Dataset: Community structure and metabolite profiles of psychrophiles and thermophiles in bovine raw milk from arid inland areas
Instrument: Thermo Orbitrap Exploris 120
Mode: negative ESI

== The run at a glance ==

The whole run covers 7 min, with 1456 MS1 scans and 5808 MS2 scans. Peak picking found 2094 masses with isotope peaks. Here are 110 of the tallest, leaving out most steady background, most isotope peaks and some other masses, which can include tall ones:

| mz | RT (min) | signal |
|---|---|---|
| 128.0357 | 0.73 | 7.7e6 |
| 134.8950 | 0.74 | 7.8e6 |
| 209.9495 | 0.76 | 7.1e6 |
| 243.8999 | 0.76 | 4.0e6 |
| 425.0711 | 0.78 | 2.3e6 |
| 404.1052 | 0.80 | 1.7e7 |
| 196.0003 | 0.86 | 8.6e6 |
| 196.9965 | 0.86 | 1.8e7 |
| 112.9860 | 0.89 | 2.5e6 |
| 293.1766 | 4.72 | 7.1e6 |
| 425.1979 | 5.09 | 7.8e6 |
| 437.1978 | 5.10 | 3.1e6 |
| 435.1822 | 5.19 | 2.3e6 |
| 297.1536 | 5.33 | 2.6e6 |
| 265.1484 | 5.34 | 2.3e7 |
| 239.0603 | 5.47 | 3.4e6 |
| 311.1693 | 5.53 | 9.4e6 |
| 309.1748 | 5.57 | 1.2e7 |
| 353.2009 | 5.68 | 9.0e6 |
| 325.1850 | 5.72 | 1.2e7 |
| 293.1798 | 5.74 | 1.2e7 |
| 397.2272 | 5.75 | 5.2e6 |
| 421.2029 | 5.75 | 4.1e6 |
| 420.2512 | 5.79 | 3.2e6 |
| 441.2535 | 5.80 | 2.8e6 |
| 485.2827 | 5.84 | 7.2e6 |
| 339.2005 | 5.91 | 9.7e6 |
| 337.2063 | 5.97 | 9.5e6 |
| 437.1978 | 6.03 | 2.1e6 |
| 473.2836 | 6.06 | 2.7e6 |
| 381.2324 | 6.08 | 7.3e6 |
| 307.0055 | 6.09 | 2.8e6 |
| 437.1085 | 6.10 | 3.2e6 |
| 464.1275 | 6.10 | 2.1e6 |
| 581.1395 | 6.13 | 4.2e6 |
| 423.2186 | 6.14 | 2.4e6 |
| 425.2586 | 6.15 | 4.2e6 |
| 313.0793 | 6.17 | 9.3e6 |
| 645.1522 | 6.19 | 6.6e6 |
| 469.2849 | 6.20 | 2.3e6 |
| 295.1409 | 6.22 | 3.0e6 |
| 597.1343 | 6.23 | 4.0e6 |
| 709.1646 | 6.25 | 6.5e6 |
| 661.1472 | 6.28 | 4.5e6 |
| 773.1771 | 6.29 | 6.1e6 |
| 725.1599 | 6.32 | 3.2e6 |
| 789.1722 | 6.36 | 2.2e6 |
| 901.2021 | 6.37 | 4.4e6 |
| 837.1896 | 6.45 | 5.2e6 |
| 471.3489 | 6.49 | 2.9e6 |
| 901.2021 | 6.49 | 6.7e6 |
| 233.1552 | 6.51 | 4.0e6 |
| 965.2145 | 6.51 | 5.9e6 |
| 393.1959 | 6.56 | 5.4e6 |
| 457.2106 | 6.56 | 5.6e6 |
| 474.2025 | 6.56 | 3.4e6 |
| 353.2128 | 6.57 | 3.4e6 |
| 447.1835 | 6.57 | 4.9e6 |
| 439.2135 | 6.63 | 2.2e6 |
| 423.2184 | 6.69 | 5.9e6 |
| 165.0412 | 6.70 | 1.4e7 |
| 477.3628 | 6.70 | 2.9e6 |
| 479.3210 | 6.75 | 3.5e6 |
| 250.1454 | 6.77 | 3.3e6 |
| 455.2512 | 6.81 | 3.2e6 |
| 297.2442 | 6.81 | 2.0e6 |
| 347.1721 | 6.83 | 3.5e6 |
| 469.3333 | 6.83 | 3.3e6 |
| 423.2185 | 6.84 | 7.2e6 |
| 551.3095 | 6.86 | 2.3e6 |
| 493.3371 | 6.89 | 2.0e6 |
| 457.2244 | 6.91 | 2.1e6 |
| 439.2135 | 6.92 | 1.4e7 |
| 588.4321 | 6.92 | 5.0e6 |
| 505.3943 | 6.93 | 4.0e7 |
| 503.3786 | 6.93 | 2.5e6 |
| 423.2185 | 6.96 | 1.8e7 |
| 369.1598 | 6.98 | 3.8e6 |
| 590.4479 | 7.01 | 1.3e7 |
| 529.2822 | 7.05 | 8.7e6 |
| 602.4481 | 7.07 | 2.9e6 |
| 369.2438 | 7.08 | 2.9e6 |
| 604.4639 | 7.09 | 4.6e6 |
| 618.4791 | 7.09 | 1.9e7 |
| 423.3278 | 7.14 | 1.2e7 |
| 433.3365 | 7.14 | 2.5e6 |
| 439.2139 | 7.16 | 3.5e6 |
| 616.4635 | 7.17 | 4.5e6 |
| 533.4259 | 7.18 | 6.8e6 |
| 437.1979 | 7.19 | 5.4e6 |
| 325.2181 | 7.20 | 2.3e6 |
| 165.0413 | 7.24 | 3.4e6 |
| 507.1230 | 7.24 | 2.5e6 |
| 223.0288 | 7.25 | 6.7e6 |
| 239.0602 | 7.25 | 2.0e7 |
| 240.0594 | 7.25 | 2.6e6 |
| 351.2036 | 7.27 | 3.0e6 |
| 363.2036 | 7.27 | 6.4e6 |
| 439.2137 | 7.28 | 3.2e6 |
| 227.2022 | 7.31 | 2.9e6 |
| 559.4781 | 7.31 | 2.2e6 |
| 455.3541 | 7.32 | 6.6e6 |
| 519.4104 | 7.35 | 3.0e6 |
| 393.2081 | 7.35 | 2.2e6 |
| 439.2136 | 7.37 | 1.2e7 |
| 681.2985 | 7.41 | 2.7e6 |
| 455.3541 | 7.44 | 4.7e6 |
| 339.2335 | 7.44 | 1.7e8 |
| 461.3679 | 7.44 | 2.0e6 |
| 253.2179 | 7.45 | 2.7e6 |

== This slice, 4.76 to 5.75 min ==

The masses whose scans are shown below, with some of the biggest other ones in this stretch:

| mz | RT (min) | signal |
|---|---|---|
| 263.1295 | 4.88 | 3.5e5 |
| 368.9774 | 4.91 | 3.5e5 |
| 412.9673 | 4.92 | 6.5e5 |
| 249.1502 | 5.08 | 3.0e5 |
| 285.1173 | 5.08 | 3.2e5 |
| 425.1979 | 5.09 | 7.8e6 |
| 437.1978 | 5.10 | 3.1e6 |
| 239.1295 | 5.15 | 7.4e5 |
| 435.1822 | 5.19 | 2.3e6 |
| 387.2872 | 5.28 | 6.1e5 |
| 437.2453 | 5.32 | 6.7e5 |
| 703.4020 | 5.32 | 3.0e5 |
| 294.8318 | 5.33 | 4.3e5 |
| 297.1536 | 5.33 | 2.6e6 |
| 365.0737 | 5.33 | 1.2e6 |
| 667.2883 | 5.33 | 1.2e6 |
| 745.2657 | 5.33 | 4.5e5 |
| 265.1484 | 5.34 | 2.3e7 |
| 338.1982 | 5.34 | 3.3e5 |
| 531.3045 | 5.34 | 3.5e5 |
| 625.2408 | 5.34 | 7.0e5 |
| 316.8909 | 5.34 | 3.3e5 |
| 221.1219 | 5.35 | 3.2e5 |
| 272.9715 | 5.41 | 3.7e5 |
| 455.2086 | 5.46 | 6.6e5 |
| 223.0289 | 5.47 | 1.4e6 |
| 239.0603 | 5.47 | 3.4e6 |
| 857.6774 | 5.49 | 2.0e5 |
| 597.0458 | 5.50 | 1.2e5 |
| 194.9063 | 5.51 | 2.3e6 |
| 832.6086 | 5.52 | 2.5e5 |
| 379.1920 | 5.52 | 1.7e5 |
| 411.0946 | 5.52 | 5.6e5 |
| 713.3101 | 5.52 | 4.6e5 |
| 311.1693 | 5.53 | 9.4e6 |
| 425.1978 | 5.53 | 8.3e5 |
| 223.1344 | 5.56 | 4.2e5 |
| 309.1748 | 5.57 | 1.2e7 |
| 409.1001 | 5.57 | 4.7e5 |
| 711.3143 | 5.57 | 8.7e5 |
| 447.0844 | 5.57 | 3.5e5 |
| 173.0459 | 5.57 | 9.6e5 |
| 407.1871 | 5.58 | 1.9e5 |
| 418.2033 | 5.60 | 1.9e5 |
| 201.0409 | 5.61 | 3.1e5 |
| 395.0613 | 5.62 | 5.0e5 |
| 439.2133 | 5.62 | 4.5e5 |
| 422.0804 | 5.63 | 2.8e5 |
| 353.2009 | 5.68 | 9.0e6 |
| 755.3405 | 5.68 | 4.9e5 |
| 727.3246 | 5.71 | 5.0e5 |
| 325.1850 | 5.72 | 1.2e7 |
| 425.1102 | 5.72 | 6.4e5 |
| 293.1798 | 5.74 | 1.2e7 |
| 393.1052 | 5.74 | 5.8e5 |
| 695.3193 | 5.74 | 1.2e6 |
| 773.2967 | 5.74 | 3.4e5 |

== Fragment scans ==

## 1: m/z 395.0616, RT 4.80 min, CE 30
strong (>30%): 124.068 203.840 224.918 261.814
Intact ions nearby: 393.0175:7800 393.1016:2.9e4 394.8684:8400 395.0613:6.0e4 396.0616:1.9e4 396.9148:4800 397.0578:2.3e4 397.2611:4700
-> Likely inorganic or metal-containing ion. Confidence 0.65.

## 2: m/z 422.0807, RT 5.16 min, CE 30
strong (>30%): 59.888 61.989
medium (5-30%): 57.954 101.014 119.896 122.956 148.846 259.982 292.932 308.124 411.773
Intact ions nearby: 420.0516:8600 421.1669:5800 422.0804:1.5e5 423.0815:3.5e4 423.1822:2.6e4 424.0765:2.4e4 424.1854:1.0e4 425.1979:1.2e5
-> Likely inorganic or metal-containing ion. Confidence 0.65.

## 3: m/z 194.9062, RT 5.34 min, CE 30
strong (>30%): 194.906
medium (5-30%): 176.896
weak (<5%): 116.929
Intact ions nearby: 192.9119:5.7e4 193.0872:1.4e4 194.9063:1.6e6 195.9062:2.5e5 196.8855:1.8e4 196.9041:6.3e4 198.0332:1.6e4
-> Likely inorganic or metal-containing ion. Confidence 0.80.

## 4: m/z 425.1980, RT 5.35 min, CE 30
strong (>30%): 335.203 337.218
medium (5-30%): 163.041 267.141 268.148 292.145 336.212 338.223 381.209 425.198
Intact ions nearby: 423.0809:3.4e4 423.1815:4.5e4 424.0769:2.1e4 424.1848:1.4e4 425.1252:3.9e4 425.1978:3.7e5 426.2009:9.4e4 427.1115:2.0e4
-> Likely formula C25H30O6 ([M-H]-, ion C25H29O6-). Confidence 0.95.
Peak formulas, by exact mass:
  163.041 = C9H7O3-
  268.148 = C18H20O2-•
  335.203 = C23H27O2- (loss of C2H2O4)
  337.218 = C23H29O2- (loss of C2O4)
  381.209 = C24H29O4- (loss of CO2)
  425.198 = precursor

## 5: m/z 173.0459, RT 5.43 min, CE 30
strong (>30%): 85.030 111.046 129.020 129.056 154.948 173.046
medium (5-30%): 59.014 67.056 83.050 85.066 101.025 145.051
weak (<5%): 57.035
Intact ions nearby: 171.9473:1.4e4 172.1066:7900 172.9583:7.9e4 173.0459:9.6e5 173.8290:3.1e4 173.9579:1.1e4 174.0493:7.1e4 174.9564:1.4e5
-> Composition C7H9O5-; not identified further. Confidence 1.00.
Peak formulas, by exact mass:
  57.035 = C3H5O-
  59.014 = C2H3O2-
  67.056 = C5H7-
  83.050 = C5H7O- (loss of C2H2O4)
  85.030 = C4H5O2- (loss of C3H4O3)
  85.066 = C5H9O- (loss of C2O4)
  101.025 = C4H5O3- (loss of C3H4O2)
  111.046 = C6H7O2- (loss of CH2O3)
  129.020 = C5H5O4- (loss of C2H4O)
  129.056 = C6H9O3- (loss of CO2)
  145.051 = C6H9O4- (loss of CO)
  173.046 = precursor

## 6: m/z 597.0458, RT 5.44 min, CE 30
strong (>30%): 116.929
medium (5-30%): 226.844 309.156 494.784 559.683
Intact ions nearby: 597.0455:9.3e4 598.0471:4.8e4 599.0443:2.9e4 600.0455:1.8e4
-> Likely inorganic or metal-containing ion. Confidence 0.65.

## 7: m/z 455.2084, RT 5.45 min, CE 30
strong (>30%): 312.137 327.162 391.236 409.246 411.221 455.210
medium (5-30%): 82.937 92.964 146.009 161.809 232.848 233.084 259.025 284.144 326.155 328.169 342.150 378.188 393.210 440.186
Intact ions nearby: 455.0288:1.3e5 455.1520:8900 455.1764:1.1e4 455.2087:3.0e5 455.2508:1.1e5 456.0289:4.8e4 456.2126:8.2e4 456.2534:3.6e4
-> Ion formula probably C26H31O7-. Confidence 0.81.
Peak formulas, by exact mass:
  233.084 = C13H13O4-
  259.025 = C13H7O6-
  312.137 = C19H20O4-•
  326.155 = C20H22O4-•
  327.162 = C20H23O4-
  328.169 = C20H24O4-•
  342.150 = C20H22O5-•
  440.186 = C25H28O7-•
  455.210 = precursor

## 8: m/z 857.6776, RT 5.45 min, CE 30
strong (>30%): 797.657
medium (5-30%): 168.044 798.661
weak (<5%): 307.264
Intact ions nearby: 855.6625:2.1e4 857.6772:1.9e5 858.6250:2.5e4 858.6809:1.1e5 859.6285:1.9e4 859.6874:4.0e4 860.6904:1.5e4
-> Lipid: SM 42:2;O2 (C47H93N2O6P, [M+HCOO]-).
Peak formulas, by exact mass:
  168.044 = C4H11NO4P-
  307.264 = C20H35O2-
  797.657 = C46H90N2O6P- (loss of C2H4O2)

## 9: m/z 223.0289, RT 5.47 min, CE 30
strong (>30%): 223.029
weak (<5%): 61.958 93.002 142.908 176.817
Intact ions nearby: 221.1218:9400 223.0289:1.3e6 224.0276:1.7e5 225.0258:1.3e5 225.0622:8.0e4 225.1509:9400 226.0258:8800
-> Likely inorganic or metal-containing ion. Confidence 0.65.

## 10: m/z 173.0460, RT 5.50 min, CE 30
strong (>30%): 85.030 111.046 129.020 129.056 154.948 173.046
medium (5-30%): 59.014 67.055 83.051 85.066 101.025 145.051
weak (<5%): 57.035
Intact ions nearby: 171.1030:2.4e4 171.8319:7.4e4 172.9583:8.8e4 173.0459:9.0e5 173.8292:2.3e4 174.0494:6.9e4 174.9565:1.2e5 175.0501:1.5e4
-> Composition C7H9O5-; not identified further. Confidence 1.00.
Peak formulas, by exact mass:
  57.035 = C3H5O-
  59.014 = C2H3O2-
  67.055 = C5H7-
  83.051 = C5H7O- (loss of C2H2O4)
  85.030 = C4H5O2- (loss of C3H4O3)
  85.066 = C5H9O- (loss of C2O4)
  101.025 = C4H5O3- (loss of C3H4O2)
  111.046 = C6H7O2- (loss of CH2O3)
  129.020 = C5H5O4- (loss of C2H4O)
  129.056 = C6H9O3- (loss of CO2)
  145.051 = C6H9O4- (loss of CO)
  173.046 = precursor

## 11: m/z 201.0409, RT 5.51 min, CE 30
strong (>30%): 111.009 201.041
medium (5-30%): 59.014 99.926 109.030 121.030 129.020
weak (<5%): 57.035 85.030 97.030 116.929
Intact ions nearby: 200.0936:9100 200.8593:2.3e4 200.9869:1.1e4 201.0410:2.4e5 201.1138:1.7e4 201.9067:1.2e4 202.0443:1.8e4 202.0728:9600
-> Composition C8H9O6-; not identified further. Confidence 1.00.
Peak formulas, by exact mass:
  57.035 = C3H5O-
  59.014 = C2H3O2-
  85.030 = C4H5O2-
  97.030 = C5H5O2-
  109.030 = C6H5O2- (loss of C2H4O4)
  111.009 = C5H3O3- (loss of C3H6O3)
  121.030 = C7H5O2- (loss of CH4O4)
  129.020 = C5H5O4- (loss of C3H4O2)
  201.041 = precursor

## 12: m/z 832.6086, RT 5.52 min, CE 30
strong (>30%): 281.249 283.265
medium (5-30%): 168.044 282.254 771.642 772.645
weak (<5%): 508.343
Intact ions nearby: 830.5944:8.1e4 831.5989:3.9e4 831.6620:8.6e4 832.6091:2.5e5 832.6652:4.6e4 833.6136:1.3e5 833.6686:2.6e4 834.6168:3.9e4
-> Lipid PC 36:1 (C44H86NO8P, [M+HCOO]-); chains and positions are not fixed. Confidence 0.98.
Peak formulas, by exact mass:
  168.044 = C4H11NO4P-
  281.249 = C18H33O2-
  283.265 = C18H35O2-
  508.343 = C25H51NO7P-

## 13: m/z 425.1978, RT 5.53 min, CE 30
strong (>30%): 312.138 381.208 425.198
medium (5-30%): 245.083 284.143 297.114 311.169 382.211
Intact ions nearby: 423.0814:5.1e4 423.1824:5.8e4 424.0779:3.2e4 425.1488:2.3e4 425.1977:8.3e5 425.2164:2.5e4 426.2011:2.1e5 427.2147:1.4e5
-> Composition C25H29O6-; not identified further. Confidence 0.99.
Peak formulas, by exact mass:
  245.083 = C14H13O4-
  284.143 = C18H20O3-•
  297.114 = C18H17O4-
  312.138 = C19H20O4-•
  381.208 = C24H29O4- (loss of CO2)
  425.198 = precursor

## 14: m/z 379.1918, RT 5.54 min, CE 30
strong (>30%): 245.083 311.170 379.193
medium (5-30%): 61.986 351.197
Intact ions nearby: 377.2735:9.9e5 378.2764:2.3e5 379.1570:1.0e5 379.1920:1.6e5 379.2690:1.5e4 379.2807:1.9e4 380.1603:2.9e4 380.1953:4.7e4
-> Ion formula probably C24H27O4-.

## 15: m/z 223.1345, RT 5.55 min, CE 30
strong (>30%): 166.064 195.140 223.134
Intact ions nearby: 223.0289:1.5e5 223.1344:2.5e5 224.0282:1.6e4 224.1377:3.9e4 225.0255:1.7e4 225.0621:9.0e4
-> Likely formula C13H20O3 ([M-H]-, ion C13H19O3-). Confidence 0.99.
Peak formulas, by exact mass:
  166.064 = C9H10O3-•
  195.140 = C12H19O2- (loss of CO)
  223.134 = precursor

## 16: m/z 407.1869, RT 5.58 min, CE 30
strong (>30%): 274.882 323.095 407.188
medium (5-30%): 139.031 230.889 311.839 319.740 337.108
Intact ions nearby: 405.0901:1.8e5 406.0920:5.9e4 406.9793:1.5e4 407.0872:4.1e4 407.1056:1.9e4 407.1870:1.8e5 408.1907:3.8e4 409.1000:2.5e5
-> Ion formula probably C25H27O5-. This scan alone may not settle the call.

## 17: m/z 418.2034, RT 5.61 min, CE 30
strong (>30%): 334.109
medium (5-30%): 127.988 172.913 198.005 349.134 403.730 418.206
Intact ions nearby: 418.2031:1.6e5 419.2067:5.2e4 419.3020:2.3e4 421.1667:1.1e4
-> Ion formula probably C26H28NO4-. Confidence 0.76.
Peak formulas, by exact mass:
  334.109 = C20H16NO4- (loss of C6H12)
  349.134 = C21H19NO4-•
  418.206 = precursor

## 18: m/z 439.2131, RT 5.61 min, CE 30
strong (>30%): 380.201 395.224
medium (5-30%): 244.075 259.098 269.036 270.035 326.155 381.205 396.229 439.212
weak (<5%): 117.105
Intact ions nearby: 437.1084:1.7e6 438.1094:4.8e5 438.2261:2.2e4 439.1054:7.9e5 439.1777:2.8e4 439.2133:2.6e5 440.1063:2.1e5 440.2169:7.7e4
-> Ion formula probably C26H31O6-. Confidence 0.76. The spectrum may be mixed.
Peak formulas, by exact mass:
  244.075 = C14H12O4-•
  259.098 = C15H15O4-
  380.201 = C24H28O4-•
  395.224 = C25H31O4- (loss of CO2)
  439.212 = precursor

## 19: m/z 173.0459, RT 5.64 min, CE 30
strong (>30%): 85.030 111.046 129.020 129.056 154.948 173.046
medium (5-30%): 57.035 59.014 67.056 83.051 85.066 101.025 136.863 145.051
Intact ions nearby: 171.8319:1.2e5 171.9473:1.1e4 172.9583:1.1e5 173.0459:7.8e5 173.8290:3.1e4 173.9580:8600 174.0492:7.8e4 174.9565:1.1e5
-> Likely formula C7H10O5 ([M-H]-, ion C7H9O5-). Confidence 0.99.
Candidates for C7H10O5 [M-H]-, with the chance of each:
  2-Oxoheptanedioic acid, O=C(O)CCCCC(=O)C(=O)O 0.30
  C=C(C(=O)O)C(O)CCC(=O)O (in silico) 0.05
  2-(2-oxoethyl)pentanedioic acid, O=CCC(CCC(=O)O)C(=O)O 0.04
  O=C(O)CCC1OC(=O)CC1O (in silico) 0.03
  other 0.58
Peak formulas, by exact mass:
  57.035 = C3H5O-
  59.014 = C2H3O2-
  67.056 = C5H7-
  83.051 = C5H7O- (loss of C2H2O4)
  85.030 = C4H5O2- (loss of C3H4O3)
  85.066 = C5H9O- (loss of C2O4)
  101.025 = C4H5O3- (loss of C3H4O2)
  111.046 = C6H7O2- (loss of CH2O3)
  129.020 = C5H5O4- (loss of C2H4O)
  129.056 = C6H9O3- (loss of CO2)
  145.051 = C6H9O4- (loss of CO)
  173.046 = precursor

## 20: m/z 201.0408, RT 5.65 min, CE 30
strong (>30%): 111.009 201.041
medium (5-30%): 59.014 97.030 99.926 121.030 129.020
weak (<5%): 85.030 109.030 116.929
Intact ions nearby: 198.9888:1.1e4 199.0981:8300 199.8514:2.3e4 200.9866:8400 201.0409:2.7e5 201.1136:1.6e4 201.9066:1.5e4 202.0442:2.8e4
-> Composition C8H9O6-; not identified further. Confidence 1.00.
Peak formulas, by exact mass:
  59.014 = C2H3O2-
  85.030 = C4H5O2-
  97.030 = C5H5O2-
  109.030 = C6H5O2- (loss of C2H4O4)
  111.009 = C5H3O3- (loss of C3H6O3)
  121.030 = C7H5O2- (loss of CH4O4)
  129.020 = C5H5O4- (loss of C3H4O2)
  201.041 = precursor

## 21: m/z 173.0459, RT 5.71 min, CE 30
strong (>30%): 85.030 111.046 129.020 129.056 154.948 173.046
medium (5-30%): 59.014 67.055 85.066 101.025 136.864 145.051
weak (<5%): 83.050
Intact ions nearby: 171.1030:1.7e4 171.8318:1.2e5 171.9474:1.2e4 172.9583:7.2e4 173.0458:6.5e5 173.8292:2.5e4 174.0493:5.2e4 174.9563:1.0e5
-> Likely formula C7H10O5 ([M-H]-, ion C7H9O5-). Confidence 0.99.
Candidates for C7H10O5 [M-H]-, with the chance of each:
  2-Oxoheptanedioic acid, O=C(O)CCCCC(=O)C(=O)O 0.30
  C=C(C(=O)O)C(O)CCC(=O)O (in silico) 0.05
  2-(2-oxoethyl)pentanedioic acid, O=CCC(CCC(=O)O)C(=O)O 0.04
  O=C(O)CCC1OC(=O)CC1O (in silico) 0.03
  other 0.58
Peak formulas, by exact mass:
  59.014 = C2H3O2-
  67.055 = C5H7-
  83.050 = C5H7O- (loss of C2H2O4)
  85.030 = C4H5O2- (loss of C3H4O3)
  85.066 = C5H9O- (loss of C2O4)
  101.025 = C4H5O3- (loss of C3H4O2)
  111.046 = C6H7O2- (loss of CH2O3)
  129.020 = C5H5O4- (loss of C2H4O)
  129.056 = C6H9O3- (loss of CO2)
  145.051 = C6H9O4- (loss of CO)
  173.046 = precursor

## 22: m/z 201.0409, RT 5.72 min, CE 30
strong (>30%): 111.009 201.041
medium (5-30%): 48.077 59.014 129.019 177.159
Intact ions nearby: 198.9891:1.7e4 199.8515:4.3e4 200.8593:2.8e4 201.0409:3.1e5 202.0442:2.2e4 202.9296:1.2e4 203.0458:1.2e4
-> Composition C8H9O6-; not identified further. Confidence 0.99.
Candidates for C8H10O6 [M-H]-, with the chance of each:
  3-ethoxycarbonylpent-2-enedioic acid, CCOC(=O)C(=CC(=O)O)CC(=O)O 0.17
  other 0.83
Peak formulas, by exact mass:
  59.014 = C2H3O2-
  111.009 = C5H3O3- (loss of C3H6O3)
  129.019 = C5H5O4- (loss of C3H4O2)
  201.041 = precursor

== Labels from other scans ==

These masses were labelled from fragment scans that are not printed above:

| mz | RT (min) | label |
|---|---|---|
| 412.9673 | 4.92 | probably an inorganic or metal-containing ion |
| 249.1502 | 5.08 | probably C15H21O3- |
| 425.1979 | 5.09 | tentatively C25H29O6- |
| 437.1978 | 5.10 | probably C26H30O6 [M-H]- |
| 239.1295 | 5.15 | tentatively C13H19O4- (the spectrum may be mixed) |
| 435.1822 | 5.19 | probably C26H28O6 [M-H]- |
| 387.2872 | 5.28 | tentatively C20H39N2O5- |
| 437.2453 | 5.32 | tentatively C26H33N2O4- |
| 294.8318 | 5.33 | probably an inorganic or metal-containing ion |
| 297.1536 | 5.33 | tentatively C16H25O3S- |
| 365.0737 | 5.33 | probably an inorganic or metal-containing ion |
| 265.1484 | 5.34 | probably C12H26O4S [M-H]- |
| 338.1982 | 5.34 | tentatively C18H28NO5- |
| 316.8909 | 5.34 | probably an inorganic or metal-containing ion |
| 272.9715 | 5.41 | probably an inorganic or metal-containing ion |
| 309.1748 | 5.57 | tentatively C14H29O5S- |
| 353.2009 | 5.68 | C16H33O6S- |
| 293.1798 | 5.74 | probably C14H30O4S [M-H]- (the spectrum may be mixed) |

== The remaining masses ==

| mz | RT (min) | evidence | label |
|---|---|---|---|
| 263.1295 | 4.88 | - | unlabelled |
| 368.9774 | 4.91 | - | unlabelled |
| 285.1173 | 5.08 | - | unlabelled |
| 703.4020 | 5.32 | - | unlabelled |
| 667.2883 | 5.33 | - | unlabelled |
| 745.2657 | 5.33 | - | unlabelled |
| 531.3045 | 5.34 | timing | probably [2M-H]- of the molecule that gives 265.1484 (C12H26O4S) |
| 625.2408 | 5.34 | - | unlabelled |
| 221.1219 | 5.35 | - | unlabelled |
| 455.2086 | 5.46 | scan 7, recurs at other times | tentatively C26H31O7- (perhaps background, or a peak's tail) |
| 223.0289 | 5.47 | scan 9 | probably an inorganic or metal-containing ion |
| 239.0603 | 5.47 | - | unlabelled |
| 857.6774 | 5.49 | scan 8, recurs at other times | SM 42:2;O2, C47H93N2O6P [M+HCOO]- (perhaps background, or a peak's tail) |
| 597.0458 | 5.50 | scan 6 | probably an inorganic or metal-containing ion |
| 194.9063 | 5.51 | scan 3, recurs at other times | probably an inorganic or metal-containing ion (perhaps background, or a peak's tail) |
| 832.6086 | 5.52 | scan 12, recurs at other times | PC 36:1, C44H86NO8P [M+HCOO]- (perhaps background, or a peak's tail) |
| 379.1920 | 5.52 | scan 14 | tentatively C24H27O4- |
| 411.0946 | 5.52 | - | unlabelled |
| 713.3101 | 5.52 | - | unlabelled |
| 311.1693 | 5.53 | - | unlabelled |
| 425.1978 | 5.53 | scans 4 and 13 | probably C25H30O6 [M-H]- |
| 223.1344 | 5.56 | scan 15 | probably C13H20O3 [M-H]- |
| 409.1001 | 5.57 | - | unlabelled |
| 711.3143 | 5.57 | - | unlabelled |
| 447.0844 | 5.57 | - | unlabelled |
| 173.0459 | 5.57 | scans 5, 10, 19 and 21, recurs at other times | probably C7H10O5 [M-H]- (perhaps background, or a peak's tail) |
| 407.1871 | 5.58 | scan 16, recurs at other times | tentatively C25H27O5- (perhaps background, or a peak's tail) |
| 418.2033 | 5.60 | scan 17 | tentatively C26H28NO4- |
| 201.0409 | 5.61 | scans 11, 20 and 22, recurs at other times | C8H9O6- (perhaps background, or a peak's tail) |
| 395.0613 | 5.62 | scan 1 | probably an inorganic or metal-containing ion |
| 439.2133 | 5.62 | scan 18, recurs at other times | tentatively C26H31O6- (the spectrum may be mixed) (perhaps background, or a peak's tail) |
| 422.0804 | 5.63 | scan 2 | probably an inorganic or metal-containing ion |
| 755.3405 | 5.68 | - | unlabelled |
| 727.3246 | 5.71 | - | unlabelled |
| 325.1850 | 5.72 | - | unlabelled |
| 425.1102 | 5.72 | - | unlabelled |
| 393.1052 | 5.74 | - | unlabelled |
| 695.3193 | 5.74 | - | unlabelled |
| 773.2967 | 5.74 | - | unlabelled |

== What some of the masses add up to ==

- At 5.34 min, 2 masses probably come from one molecule, C12H26O4S: 265.1484 [M-H]- and 531.3045 [2M-H]-.